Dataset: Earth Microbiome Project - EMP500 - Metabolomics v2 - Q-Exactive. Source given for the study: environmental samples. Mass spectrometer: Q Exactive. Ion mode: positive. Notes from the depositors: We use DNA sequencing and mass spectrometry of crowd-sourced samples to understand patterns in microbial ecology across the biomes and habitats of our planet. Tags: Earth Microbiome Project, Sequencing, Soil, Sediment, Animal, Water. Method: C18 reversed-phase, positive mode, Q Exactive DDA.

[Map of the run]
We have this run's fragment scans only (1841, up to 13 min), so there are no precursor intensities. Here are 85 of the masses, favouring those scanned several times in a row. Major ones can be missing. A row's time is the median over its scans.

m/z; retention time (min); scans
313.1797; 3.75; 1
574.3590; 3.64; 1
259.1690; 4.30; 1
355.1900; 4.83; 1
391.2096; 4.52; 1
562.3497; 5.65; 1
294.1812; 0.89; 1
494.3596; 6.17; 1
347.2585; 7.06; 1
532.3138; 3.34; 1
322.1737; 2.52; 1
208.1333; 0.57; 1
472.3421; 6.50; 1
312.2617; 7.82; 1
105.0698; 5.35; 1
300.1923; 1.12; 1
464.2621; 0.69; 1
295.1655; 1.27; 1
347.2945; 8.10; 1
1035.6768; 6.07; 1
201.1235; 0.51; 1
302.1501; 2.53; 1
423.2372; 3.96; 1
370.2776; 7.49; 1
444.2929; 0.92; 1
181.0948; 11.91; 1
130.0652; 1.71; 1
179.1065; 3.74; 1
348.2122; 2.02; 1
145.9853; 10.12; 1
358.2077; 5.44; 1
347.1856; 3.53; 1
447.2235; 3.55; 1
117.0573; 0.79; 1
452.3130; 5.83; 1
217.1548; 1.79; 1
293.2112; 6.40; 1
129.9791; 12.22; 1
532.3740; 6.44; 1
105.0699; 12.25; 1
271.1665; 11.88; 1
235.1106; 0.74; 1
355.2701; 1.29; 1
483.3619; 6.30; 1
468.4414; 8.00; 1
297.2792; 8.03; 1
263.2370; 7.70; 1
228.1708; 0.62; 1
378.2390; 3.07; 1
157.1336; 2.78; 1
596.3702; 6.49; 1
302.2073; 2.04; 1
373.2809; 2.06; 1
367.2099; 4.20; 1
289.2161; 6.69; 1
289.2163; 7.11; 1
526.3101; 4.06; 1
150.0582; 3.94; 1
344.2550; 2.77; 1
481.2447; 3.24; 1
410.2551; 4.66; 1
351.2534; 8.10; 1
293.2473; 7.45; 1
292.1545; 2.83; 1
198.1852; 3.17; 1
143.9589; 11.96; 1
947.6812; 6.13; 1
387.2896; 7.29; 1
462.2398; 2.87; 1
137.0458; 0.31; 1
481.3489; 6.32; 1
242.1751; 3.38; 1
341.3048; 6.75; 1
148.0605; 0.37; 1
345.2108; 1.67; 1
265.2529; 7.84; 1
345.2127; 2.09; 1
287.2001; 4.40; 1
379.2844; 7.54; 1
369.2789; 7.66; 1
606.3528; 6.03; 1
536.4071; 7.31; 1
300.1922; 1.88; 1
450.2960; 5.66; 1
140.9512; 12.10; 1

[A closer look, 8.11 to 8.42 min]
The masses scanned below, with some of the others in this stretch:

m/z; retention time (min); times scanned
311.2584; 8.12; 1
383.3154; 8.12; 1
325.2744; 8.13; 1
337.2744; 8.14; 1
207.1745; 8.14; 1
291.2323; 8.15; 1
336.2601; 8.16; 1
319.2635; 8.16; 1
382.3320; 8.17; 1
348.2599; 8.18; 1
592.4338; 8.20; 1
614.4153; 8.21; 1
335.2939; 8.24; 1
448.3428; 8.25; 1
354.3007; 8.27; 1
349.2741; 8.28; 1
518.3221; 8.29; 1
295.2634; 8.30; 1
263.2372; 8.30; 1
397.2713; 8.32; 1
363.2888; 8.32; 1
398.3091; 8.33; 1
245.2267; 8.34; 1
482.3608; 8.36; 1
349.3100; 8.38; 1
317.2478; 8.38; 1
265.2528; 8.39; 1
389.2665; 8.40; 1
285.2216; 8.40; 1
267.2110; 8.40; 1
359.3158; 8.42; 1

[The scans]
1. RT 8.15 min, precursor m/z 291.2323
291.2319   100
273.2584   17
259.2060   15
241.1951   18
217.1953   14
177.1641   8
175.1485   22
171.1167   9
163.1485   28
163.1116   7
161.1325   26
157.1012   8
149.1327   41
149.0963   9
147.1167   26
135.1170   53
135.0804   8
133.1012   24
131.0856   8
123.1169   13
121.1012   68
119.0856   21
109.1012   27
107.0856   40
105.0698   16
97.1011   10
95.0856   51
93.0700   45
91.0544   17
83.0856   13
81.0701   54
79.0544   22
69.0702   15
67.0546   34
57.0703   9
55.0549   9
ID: The ion is C19H31O2+.
Peak assignments: 55.0549 = C4H7+ | 57.0703 = C4H9+ | 67.0546 = C5H7+ | 69.0702 = C5H9+ | 79.0544 = C6H7+ | 81.0701 = C6H9+ | 83.0856 = C6H11+ | 91.0544 = C7H7+ | 93.0700 = C7H9+ | 95.0856 = C7H11+ | 97.1011 = C7H13+ | 105.0698 = C8H9+ | 107.0856 = C8H11+ | 109.1012 = C8H13+ | 119.0856 = C9H11+ | 121.1012 = C9H13+ | 123.1169 = C9H15+ | 131.0856 = C10H11+ | 133.1012 = C10H13+ | 135.0804 = C9H11O+ | 135.1170 = C10H15+ | 147.1167 = C11H15+ | 149.0963 = C10H13O+ | 149.1327 = C11H17+ | 157.1012 = C12H13+ | 161.1325 = C12H17+ | 163.1116 = C11H15O+ | 163.1485 = C12H19+ | 175.1485 = C13H19+ | 177.1641 = C13H21+ | 217.1953 = C16H25+ | 241.1951 = C18H25+ | 259.2060 = C18H27O+ | 291.2319 = precursor

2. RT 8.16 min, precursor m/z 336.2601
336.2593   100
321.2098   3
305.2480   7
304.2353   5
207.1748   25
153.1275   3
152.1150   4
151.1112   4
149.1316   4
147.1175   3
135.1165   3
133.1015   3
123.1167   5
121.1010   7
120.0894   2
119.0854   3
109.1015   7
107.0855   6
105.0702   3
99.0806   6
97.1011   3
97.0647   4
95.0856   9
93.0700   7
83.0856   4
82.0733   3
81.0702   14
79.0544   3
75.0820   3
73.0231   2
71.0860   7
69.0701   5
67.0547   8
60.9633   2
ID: By mass alone: 135.1165 C10H15+, 133.1015 C10H13+, 123.1167 C9H15+, 121.1010 C9H13+, 119.0854 C9H11+, 109.1015 C8H13+, 107.0855 C8H11+, 105.0702 C8H9+, 99.0806 C6H11O+, 97.1011 C7H13+, 97.0647 C6H9O+, 95.0856 C7H11+, 93.0700 C7H9+, 83.0856 C6H11+, 81.0702 C6H9+, 79.0544 C6H7+, 71.0860 C5H11+, 69.0701 C5H9+, 67.0547 C5H7+.

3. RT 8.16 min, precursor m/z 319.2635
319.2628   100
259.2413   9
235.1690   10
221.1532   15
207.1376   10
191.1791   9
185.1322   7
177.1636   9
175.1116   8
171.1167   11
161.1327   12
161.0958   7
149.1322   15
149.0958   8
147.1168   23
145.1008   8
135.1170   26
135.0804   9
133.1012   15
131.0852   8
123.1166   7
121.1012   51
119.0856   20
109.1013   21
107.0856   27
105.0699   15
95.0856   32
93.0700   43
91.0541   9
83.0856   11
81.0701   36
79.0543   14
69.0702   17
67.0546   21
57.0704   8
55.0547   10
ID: Tentatively the lipid FA 20:3;O methyl ester (C21H36O3, [M+H-H2O]+).
Peak assignments: 55.0547 = C4H7+ | 57.0704 = C4H9+ | 67.0546 = C5H7+ | 69.0702 = C5H9+ | 79.0543 = C6H7+ | 81.0701 = C6H9+ | 83.0856 = C6H11+ | 91.0541 = C7H7+ | 93.0700 = C7H9+ | 95.0856 = C7H11+ | 105.0699 = C8H9+ | 107.0856 = C8H11+ | 109.1013 = C8H13+ | 119.0856 = C9H11+ | 121.1012 = C9H13+ | 123.1166 = C9H15+ | 131.0852 = C10H11+ | 133.1012 = C10H13+ | 135.0804 = C9H11O+ | 135.1170 = C10H15+ | 145.1008 = C11H13+ | 147.1168 = C11H15+ | 149.0958 = C10H13O+ | 149.1322 = C11H17+ | 161.0958 = C11H13O+ | 161.1327 = C12H17+ | 171.1167 = C13H15+ | 175.1116 = C12H15O+ | 177.1636 = C13H21+ | 191.1791 = C14H23+ | 207.1376 = C13H19O2+ | 221.1532 = C14H21O2+ | 235.1690 = C15H23O2+ | 259.2413 = C19H31+ | 319.2628 = precursor

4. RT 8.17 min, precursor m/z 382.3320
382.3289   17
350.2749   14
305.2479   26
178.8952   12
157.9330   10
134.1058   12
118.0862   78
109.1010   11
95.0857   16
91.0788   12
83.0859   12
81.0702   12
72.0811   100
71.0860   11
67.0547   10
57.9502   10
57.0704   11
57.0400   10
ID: Probably FA 18:1 amide of valine, C23H43NO3, as [M+H]+.
Peak assignments: 57.0704 = C4H9+ | 67.0547 = C5H7+ | 71.0860 = C5H11+ | 72.0811 = C4H10N+ | 81.0702 = C6H9+ | 83.0859 = C6H11+ | 95.0857 = C7H11+ | 109.1010 = C8H13+ | 118.0862 = C5H12NO2+ | 305.2479 = C20H33O2+ | 382.3289 = precursor

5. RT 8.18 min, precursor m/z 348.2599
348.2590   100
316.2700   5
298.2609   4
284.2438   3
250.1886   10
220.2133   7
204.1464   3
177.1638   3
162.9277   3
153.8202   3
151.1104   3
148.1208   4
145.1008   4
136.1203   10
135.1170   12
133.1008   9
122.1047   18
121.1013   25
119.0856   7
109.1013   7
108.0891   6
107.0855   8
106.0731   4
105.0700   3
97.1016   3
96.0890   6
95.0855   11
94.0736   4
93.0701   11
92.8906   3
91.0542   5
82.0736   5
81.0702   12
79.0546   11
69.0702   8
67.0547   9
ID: Best ion formula, uncertain: C22H35O3+. What was isolated is the M+1 isotope of that ion.

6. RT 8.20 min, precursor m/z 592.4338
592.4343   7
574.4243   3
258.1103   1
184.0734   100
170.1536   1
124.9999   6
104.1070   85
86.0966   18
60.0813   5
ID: [M+H]+ of LPC 23:1, C31H62NO7P (rule-based lipid annotation). The chain is known only by its carbons and double bonds.
Peak assignments: 60.0813 = C3H10N+ | 86.0966 = C5H12N+ | 104.1070 = C5H14NO+ | 124.9999 = C2H6O4P+ | 184.0734 = C5H15NO4P+ | 592.4343 = precursor

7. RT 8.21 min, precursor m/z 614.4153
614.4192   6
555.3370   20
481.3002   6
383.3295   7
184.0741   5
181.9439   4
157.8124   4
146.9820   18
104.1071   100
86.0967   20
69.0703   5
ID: Appears at about the same time as scan 6, and the two masses fit one molecule, C31H62NO7P, as [M+H]+ there and [M+Na]+ here. So this ion is probably C31H62NNaO7P+.
Peak assignments: 69.0703 = C5H9+ | 86.0967 = C5H12N+ | 104.1071 = C5H14NO+ | 146.9820 = C2H5NaO4P+ | 614.4192 = precursor

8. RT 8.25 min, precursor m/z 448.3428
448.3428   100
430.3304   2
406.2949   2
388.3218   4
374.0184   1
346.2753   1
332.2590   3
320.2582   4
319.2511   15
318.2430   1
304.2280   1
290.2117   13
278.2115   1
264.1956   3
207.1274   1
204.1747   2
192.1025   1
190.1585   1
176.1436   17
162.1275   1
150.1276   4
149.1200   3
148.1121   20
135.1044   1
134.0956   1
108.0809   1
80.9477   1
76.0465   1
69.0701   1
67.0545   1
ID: The ion is C27H46NO4+.
Peak assignments: 69.0701 = C5H9+ | 108.0809 = C7H10N+ | 148.1121 = C10H14N+ | 149.1200 = C10H15N+• | 150.1276 = C10H16N+ | 162.1275 = C11H16N+ | 176.1436 = C12H18N+ | 190.1585 = C13H20N+ | 204.1747 = C14H22N+ | 264.1956 = C16H26NO2+ | 278.2115 = C17H28NO2+ | 290.2117 = C18H28NO2+ | 304.2280 = C19H30NO2+ | 318.2430 = C20H32NO2+ | 319.2511 = C20H33NO2+• | 320.2582 = C20H34NO2+ | 332.2590 = C21H34NO2+ | 346.2753 = C22H36NO2+ | 388.3218 = C25H42NO2+ | 406.2949 = C24H40NO4+ | 430.3304 = C27H44NO3+ | 448.3428 = precursor

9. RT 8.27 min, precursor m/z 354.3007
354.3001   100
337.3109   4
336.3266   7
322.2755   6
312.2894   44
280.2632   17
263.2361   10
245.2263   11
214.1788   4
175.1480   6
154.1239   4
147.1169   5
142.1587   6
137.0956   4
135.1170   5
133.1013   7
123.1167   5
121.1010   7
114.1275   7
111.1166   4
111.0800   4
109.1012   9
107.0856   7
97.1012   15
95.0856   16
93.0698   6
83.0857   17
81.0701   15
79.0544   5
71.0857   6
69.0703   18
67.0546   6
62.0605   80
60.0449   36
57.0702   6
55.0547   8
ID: The ion is C21H40NO3+. Likely class: Fatty Acyls.
Peak assignments: 55.0547 = C4H7+ | 57.0702 = C4H9+ | 60.0449 = C2H6NO+ | 62.0605 = C2H8NO+ | 67.0546 = C5H7+ | 69.0703 = C5H9+ | 71.0857 = C5H11+ | 79.0544 = C6H7+ | 81.0701 = C6H9+ | 83.0857 = C6H11+ | 93.0698 = C7H9+ | 95.0856 = C7H11+ | 97.1012 = C7H13+ | 107.0856 = C8H11+ | 109.1012 = C8H13+ | 111.0800 = C7H11O+ | 111.1166 = C8H15+ | 114.1275 = C7H16N+ | 121.1010 = C9H13+ | 123.1167 = C9H15+ | 133.1013 = C10H13+ | 135.1170 = C10H15+ | 137.0956 = C9H13O+ | 142.1587 = C9H20N+ | 147.1169 = C11H15+ | 175.1480 = C13H19+ | 245.2263 = C18H29+ | 263.2361 = C18H31O+ | 280.2632 = C18H34NO+ | 312.2894 = C19H38NO2+ | 354.3001 = precursor

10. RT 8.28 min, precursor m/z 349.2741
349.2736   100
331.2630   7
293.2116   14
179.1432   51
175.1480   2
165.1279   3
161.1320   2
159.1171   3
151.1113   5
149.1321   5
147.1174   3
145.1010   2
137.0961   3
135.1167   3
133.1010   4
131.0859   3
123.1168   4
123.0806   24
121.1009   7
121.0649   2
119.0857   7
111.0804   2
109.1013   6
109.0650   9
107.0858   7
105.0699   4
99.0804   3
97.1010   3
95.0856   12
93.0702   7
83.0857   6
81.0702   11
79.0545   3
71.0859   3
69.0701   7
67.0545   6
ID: [M+H]+ of C22H36O3; a weak lead is 12,15-Epoxy-13,14-dimethyleicosa-10,12,14-trienoic acid, CCCCCc1oc(C=CCCCCCCCCC(=O)O)c(C)c1C or something close to it.
Peak assignments: 67.0545 = C5H7+ | 69.0701 = C5H9+ | 71.0859 = C5H11+ | 79.0545 = C6H7+ | 81.0702 = C6H9+ | 83.0857 = C6H11+ | 93.0702 = C7H9+ | 95.0856 = C7H11+ | 97.1010 = C7H13+ | 99.0804 = C6H11O+ | 105.0699 = C8H9+ | 107.0858 = C8H11+ | 109.0650 = C7H9O+ | 109.1013 = C8H13+ | 111.0804 = C7H11O+ | 119.0857 = C9H11+ | 121.0649 = C8H9O+ | 121.1009 = C9H13+ | 123.0806 = C8H11O+ | 123.1168 = C9H15+ | 131.0859 = C10H11+ | 133.1010 = C10H13+ | 135.1167 = C10H15+ | 137.0961 = C9H13O+ | 145.1010 = C11H13+ | 147.1174 = C11H15+ | 149.1321 = C11H17+ | 151.1113 = C10H15O+ | 159.1171 = C12H15+ | 161.1320 = C12H17+ | 165.1279 = C11H17O+ | 175.1480 = C13H19+ | 179.1432 = C12H19O+ | 293.2116 = C18H29O3+ | 331.2630 = C22H35O2+ | 349.2736 = precursor

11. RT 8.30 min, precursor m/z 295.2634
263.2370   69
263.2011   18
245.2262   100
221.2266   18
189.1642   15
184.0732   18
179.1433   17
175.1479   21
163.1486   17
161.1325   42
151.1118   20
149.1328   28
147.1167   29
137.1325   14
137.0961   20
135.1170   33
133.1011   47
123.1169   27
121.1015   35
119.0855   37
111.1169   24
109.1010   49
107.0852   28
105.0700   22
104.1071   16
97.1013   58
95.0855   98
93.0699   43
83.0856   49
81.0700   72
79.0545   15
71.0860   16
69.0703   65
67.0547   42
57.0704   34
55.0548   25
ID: Tentatively the lipid FA 18:1;O methyl ester (C19H36O3, [M+H-H2O]+).
Peak assignments: 55.0548 = C4H7+ | 57.0704 = C4H9+ | 67.0547 = C5H7+ | 69.0703 = C5H9+ | 71.0860 = C5H11+ | 79.0545 = C6H7+ | 81.0700 = C6H9+ | 83.0856 = C6H11+ | 93.0699 = C7H9+ | 95.0855 = C7H11+ | 97.1013 = C7H13+ | 105.0700 = C8H9+ | 107.0852 = C8H11+ | 109.1010 = C8H13+ | 111.1169 = C8H15+ | 119.0855 = C9H11+ | 121.1015 = C9H13+ | 123.1169 = C9H15+ | 133.1011 = C10H13+ | 135.1170 = C10H15+ | 137.0961 = C9H13O+ | 137.1325 = C10H17+ | 147.1167 = C11H15+ | 149.1328 = C11H17+ | 151.1118 = C10H15O+ | 161.1325 = C12H17+ | 163.1486 = C12H19+ | 179.1433 = C12H19O+ | 221.2266 = C16H29+ | 245.2262 = C18H29+ | 263.2370 = C18H31O+

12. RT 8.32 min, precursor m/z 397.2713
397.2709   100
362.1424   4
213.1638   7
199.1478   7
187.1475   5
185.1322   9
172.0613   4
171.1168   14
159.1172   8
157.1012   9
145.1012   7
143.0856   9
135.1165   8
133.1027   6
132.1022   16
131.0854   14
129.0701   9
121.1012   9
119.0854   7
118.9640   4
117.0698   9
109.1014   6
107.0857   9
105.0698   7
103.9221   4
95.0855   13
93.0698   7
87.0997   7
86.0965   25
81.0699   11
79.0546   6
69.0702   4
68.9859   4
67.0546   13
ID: Formula candidates: C21H37N2O5+ 0.10. By mass alone: 171.1168 C13H15+, 159.1172 C12H15+, 157.1012 C12H13+, 145.1012 C11H13+, 143.0856 C11H11+, 135.1165 C10H15+, 132.1022 C6H14NO2+, 131.0854 C10H11+, 129.0701 C10H9+, 121.1012 C9H13+, 119.0854 C9H11+, 117.0698 C9H9+, 109.1014 C8H13+, 107.0857 C8H11+, 105.0698 C8H9+, 95.0855 C7H11+, 93.0698 C7H9+, 86.0965 C5H12N+, 81.0699 C6H9+, 79.0546 C6H7+, 69.0702 C5H9+, 67.0546 C5H7+. Possible markers: 86.0965 (leucine or isoleucine immonium).

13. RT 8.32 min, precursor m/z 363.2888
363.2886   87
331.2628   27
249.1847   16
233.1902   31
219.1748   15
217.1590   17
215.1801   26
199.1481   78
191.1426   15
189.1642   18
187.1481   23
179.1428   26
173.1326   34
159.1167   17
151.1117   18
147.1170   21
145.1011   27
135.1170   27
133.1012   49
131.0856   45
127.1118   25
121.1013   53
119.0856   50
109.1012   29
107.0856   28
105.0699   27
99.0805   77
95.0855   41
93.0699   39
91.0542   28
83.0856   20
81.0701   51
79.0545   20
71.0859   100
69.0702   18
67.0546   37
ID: Best ion formula, uncertain: C23H39O3+.
Peak assignments: 67.0546 = C5H7+ | 69.0702 = C5H9+ | 71.0859 = C5H11+ | 79.0545 = C6H7+ | 81.0701 = C6H9+ | 83.0856 = C6H11+ | 91.0542 = C7H7+ | 93.0699 = C7H9+ | 95.0855 = C7H11+ | 99.0805 = C6H11O+ | 105.0699 = C8H9+ | 107.0856 = C8H11+ | 109.1012 = C8H13+ | 119.0856 = C9H11+ | 121.1013 = C9H13+ | 127.1118 = C8H15O+ | 131.0856 = C10H11+ | 133.1012 = C10H13+ | 135.1170 = C10H15+ | 145.1011 = C11H13+ | 147.1170 = C11H15+ | 151.1117 = C10H15O+ | 159.1167 = C12H15+ | 173.1326 = C13H17+ | 179.1428 = C12H19O+ | 187.1481 = C14H19+ | 189.1642 = C14H21+ | 191.1426 = C13H19O+ | 199.1481 = C15H19+ | 215.1801 = C16H23+ | 217.1590 = C15H21O+ | 219.1748 = C15H23O+ | 233.1902 = C16H25O+ | 249.1847 = C16H25O2+ | 331.2628 = C22H35O2+ | 363.2886 = precursor

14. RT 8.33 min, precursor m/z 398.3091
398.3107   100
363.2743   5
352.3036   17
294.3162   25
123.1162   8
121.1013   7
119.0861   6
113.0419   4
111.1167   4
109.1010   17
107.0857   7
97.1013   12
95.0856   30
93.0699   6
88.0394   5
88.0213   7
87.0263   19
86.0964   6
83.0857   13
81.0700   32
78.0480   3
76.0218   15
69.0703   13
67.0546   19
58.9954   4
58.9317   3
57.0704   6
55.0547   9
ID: Ion C23H44NO2S+, likely [M+H]+ of C23H43NO2S; structure open.
Candidates for C23H43NO2S [M+H]+, with the chance of each: 15% CCCCCCCCC=CCCCCCCCCCC1NC(C(=O)O)CS1 (in silico) | 85% none of these
Peak assignments: 55.0547 = C4H7+ | 57.0704 = C4H9+ | 58.9954 = C2H3S+ | 67.0546 = C5H7+ | 69.0703 = C5H9+ | 76.0218 = C2H6NS+ | 81.0700 = C6H9+ | 83.0857 = C6H11+ | 86.0964 = C5H12N+ | 87.0263 = C4H7S+ | 88.0213 = C3H6NS+ | 88.0394 = C3H6NO2+ | 93.0699 = C7H9+ | 95.0856 = C7H11+ | 97.1013 = C7H13+ | 107.0857 = C8H11+ | 109.1010 = C8H13+ | 111.1167 = C8H15+ | 113.0419 = C6H9S+ | 119.0861 = C9H11+ | 121.1013 = C9H13+ | 123.1162 = C9H15+ | 294.3162 = C20H40N+ | 352.3036 = C22H42NS+ | 398.3107 = precursor

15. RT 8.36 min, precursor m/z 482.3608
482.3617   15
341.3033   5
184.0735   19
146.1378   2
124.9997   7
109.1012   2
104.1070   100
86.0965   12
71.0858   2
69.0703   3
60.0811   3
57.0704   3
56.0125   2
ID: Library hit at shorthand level: LPC O-16:0 | C24H52NO6P | [M+H]+. The spectrum gives chain length, not branching or attachment site.
Peak assignments: 57.0704 = C4H9+ | 60.0811 = C3H10N+ | 71.0858 = C5H11+ | 86.0965 = C5H12N+ | 104.1070 = C5H14NO+ | 124.9997 = C2H6O4P+ | 184.0735 = C5H15NO4P+ | 482.3617 = precursor

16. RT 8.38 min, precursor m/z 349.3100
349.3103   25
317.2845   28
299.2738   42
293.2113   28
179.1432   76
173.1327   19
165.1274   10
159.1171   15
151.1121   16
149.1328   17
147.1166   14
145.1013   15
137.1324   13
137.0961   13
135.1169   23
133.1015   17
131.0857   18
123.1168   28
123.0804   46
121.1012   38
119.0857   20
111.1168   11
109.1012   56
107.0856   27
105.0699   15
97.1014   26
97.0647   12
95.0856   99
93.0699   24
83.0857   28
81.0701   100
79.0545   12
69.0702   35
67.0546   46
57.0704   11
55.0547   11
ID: The ion is C23H41O2+.
Peak assignments: 55.0547 = C4H7+ | 57.0704 = C4H9+ | 67.0546 = C5H7+ | 69.0702 = C5H9+ | 79.0545 = C6H7+ | 81.0701 = C6H9+ | 83.0857 = C6H11+ | 93.0699 = C7H9+ | 95.0856 = C7H11+ | 97.0647 = C6H9O+ | 97.1014 = C7H13+ | 105.0699 = C8H9+ | 107.0856 = C8H11+ | 109.1012 = C8H13+ | 111.1168 = C8H15+ | 119.0857 = C9H11+ | 121.1012 = C9H13+ | 123.0804 = C8H11O+ | 123.1168 = C9H15+ | 131.0857 = C10H11+ | 133.1015 = C10H13+ | 135.1169 = C10H15+ | 137.0961 = C9H13O+ | 137.1324 = C10H17+ | 145.1013 = C11H13+ | 147.1166 = C11H15+ | 149.1328 = C11H17+ | 151.1121 = C10H15O+ | 159.1171 = C12H15+ | 165.1274 = C11H17O+ | 173.1327 = C13H17+ | 179.1432 = C12H19O+ | 299.2738 = C22H35+ | 317.2845 = C22H37O+ | 349.3103 = precursor

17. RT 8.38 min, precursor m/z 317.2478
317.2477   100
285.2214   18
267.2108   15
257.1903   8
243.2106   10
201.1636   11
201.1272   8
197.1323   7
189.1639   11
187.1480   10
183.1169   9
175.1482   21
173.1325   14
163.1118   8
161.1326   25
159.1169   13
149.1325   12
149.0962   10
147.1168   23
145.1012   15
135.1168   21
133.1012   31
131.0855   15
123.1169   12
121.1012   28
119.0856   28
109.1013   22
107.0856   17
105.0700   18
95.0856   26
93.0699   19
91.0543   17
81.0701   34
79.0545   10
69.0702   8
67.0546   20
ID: The ion is C21H33O2+.
Peak assignments: 67.0546 = C5H7+ | 69.0702 = C5H9+ | 79.0545 = C6H7+ | 81.0701 = C6H9+ | 91.0543 = C7H7+ | 93.0699 = C7H9+ | 95.0856 = C7H11+ | 105.0700 = C8H9+ | 107.0856 = C8H11+ | 109.1013 = C8H13+ | 119.0856 = C9H11+ | 121.1012 = C9H13+ | 123.1169 = C9H15+ | 131.0855 = C10H11+ | 133.1012 = C10H13+ | 135.1168 = C10H15+ | 145.1012 = C11H13+ | 147.1168 = C11H15+ | 149.0962 = C10H13O+ | 149.1325 = C11H17+ | 159.1169 = C12H15+ | 161.1326 = C12H17+ | 163.1118 = C11H15O+ | 173.1325 = C13H17+ | 175.1482 = C13H19+ | 187.1480 = C14H19+ | 189.1639 = C14H21+ | 201.1272 = C14H17O+ | 201.1636 = C15H21+ | 243.2106 = C18H27+ | 257.1903 = C18H25O+ | 267.2108 = C20H27+ | 285.2214 = C20H29O+ | 317.2477 = precursor

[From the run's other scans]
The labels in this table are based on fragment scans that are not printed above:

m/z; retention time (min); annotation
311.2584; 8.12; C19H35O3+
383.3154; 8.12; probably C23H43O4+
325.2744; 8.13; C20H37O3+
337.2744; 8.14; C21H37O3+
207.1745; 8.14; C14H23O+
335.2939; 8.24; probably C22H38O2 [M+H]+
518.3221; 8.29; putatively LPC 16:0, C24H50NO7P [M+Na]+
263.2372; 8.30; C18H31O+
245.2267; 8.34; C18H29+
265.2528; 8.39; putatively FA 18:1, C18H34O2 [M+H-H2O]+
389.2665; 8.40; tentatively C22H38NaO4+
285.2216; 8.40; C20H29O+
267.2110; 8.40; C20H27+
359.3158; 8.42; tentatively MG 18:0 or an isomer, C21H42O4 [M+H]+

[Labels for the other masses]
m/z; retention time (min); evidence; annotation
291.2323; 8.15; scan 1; C19H31O2+
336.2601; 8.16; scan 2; unassigned
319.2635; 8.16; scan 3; tentatively FA 20:3;O methyl ester, C21H36O3 [M+H-H2O]+
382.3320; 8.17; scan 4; likely FA 18:1 amide of valine, C23H43NO3 [M+H]+
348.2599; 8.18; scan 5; perhaps an isotope peak of C22H35O3+
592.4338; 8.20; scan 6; LPC 23:1, C31H62NO7P [M+H]+
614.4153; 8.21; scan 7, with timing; probably [M+Na]+ of the molecule that gives 592.4338 (LPC 23:1)
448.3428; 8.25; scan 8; C27H46NO4+
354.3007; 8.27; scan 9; C21H40NO3+
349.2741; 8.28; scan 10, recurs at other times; tentatively 12,15-Epoxy-13,14-dimethyleicosa-10,12,14-trienoic acid or an isomer, C22H36O3 [M+H]+ (perhaps background, or a peak's tail)
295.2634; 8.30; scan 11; tentatively FA 18:1;O methyl ester, C19H36O3 [M+H-H2O]+
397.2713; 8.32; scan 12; unassigned
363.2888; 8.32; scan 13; tentatively C23H39O3+
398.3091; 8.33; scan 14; probably C23H43NO2S [M+H]+
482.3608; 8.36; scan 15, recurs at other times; putatively LPC O-16:0, C24H52NO6P [M+H]+ (perhaps background, or a peak's tail)
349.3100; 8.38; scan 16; C23H41O2+
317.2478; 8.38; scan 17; C21H33O2+

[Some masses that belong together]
- At 8.20 min, 2 masses probably come from one molecule, LPC 23:1 (C31H62NO7P): 592.4338 [M+H]+ and 614.4153 [M+Na]+.